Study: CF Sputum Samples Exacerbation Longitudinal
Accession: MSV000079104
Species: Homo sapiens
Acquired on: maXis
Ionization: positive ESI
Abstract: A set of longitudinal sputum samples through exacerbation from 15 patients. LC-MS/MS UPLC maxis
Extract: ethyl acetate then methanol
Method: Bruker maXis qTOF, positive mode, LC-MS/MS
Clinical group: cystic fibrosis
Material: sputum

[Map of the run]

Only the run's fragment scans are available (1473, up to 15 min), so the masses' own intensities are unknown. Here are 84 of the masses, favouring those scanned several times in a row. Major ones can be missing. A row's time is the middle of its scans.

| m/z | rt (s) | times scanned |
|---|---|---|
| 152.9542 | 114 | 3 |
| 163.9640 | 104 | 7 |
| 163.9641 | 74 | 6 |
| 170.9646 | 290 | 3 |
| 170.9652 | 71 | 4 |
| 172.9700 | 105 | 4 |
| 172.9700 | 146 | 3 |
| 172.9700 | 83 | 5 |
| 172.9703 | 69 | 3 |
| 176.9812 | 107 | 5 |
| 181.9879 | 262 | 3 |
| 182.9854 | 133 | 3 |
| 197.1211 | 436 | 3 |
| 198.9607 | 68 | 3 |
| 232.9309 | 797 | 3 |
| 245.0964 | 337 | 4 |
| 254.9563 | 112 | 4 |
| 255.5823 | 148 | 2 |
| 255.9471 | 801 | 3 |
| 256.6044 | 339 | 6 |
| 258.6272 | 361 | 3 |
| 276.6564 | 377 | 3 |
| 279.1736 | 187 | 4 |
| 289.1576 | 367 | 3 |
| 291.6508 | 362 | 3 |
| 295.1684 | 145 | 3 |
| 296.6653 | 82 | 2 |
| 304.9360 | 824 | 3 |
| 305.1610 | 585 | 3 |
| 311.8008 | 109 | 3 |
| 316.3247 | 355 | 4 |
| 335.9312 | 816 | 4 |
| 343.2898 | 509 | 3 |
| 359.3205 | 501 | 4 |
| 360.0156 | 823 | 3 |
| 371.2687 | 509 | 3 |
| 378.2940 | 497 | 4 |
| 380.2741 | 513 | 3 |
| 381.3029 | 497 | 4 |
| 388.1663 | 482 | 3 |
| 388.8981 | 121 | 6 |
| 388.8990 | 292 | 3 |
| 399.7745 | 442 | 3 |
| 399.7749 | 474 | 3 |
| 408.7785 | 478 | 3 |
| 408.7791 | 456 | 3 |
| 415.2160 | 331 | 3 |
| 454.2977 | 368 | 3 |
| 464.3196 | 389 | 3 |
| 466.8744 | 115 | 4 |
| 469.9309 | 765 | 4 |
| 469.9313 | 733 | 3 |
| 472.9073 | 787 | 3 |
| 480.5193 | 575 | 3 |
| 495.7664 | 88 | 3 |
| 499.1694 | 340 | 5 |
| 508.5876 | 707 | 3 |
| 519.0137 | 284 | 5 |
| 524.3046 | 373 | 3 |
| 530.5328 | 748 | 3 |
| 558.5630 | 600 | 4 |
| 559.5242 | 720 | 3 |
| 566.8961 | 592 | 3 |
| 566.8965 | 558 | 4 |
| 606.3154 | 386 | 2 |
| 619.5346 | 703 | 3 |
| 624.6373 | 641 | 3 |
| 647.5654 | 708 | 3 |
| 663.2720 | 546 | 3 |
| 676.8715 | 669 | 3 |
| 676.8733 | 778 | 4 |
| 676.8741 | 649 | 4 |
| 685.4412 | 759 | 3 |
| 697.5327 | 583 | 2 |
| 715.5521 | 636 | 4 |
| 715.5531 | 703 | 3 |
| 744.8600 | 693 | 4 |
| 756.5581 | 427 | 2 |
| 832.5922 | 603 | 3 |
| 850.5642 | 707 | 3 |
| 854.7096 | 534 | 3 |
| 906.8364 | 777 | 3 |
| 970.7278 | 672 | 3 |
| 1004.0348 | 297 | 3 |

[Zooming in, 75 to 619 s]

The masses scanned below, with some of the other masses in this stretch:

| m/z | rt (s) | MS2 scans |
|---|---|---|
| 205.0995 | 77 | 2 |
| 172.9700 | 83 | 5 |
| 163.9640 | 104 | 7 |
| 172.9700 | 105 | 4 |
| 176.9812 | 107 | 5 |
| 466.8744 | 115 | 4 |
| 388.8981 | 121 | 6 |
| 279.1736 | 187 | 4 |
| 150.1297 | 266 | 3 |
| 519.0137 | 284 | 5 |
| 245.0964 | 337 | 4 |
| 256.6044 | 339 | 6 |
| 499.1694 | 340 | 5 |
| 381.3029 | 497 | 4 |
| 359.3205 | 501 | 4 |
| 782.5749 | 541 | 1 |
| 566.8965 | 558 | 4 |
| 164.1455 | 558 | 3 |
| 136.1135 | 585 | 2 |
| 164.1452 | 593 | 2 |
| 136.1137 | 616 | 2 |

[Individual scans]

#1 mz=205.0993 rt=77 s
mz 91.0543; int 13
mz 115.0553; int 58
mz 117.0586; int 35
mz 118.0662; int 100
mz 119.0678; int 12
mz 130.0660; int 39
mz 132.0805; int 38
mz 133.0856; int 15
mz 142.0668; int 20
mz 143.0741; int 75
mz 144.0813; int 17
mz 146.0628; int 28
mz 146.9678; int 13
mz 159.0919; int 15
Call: C11H13N2O2+; most likely C11H12N2O2 as [M+H]+. No structure assigned.

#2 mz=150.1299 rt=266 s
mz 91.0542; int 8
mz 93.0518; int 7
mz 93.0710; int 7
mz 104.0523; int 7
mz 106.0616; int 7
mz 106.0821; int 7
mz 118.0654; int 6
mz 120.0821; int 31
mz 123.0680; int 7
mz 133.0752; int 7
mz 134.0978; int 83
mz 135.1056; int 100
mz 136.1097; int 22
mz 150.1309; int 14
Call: Ion formula C10H16N+; adduct and structure open. Class: Pyridines and derivatives.

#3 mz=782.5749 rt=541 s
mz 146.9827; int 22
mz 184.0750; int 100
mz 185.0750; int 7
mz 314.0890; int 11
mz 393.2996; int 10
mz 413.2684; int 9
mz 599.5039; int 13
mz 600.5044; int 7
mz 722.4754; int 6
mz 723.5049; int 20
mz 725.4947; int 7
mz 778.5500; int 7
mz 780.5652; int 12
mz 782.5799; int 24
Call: C44H81NO8P+; most likely C44H80NO8P as [M+H]+. No structure assigned. Class: Glycerophospholipids.

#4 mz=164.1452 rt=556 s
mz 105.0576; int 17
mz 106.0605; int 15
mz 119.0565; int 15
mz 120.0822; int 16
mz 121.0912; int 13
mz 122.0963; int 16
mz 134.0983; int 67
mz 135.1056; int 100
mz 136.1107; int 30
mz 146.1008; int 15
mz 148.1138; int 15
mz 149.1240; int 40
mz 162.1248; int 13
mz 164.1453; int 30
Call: C11H18N+; most likely C11H17N as [M+H]+. No structure assigned. Class: Pyridines and derivatives.

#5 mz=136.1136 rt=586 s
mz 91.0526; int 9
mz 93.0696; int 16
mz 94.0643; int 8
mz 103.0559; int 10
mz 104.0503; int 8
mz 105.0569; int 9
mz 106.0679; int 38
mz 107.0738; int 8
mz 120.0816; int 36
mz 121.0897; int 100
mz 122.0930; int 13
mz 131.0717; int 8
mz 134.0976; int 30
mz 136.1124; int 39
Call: Ion formula C9H14N+; adduct and structure open. Class: Pyridines and derivatives.

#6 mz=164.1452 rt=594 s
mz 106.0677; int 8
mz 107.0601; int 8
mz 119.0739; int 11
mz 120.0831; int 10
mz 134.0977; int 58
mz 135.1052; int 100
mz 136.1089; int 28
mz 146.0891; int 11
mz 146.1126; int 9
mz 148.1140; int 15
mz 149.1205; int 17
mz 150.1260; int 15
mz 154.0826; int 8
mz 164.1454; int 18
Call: C11H18N+; most likely C11H17N as [M+H]+. No structure assigned.

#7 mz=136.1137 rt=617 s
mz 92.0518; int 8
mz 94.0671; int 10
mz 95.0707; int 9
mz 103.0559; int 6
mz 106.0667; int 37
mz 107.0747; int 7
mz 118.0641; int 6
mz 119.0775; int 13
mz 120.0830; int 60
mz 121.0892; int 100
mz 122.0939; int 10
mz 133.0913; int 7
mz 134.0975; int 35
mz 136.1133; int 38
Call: Ion formula C9H14N+; adduct and structure open. Class: Pyridines and derivatives.

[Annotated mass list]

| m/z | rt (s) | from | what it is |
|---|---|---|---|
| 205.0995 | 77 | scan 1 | probably C11H12N2O2 [M+H]+ |
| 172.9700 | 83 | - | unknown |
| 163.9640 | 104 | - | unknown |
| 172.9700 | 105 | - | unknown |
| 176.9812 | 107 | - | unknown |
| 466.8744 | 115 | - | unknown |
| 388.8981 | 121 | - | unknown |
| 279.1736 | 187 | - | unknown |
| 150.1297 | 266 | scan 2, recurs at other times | C10H16N+ (perhaps background, or a peak's tail) |
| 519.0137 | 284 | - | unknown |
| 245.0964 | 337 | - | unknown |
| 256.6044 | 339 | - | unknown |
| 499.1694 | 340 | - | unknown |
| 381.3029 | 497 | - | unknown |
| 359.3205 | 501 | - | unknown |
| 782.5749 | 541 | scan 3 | probably C44H80NO8P [M+H]+ |
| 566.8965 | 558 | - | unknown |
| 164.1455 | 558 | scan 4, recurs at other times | probably C11H17N [M+H]+ (perhaps background, or a peak's tail) |
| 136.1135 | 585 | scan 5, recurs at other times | C9H14N+ (perhaps background, or a peak's tail) |
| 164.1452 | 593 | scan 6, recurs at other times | probably C11H17N [M+H]+ (perhaps background, or a peak's tail) |
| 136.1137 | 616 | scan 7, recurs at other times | C9H14N+ (perhaps background, or a peak's tail) |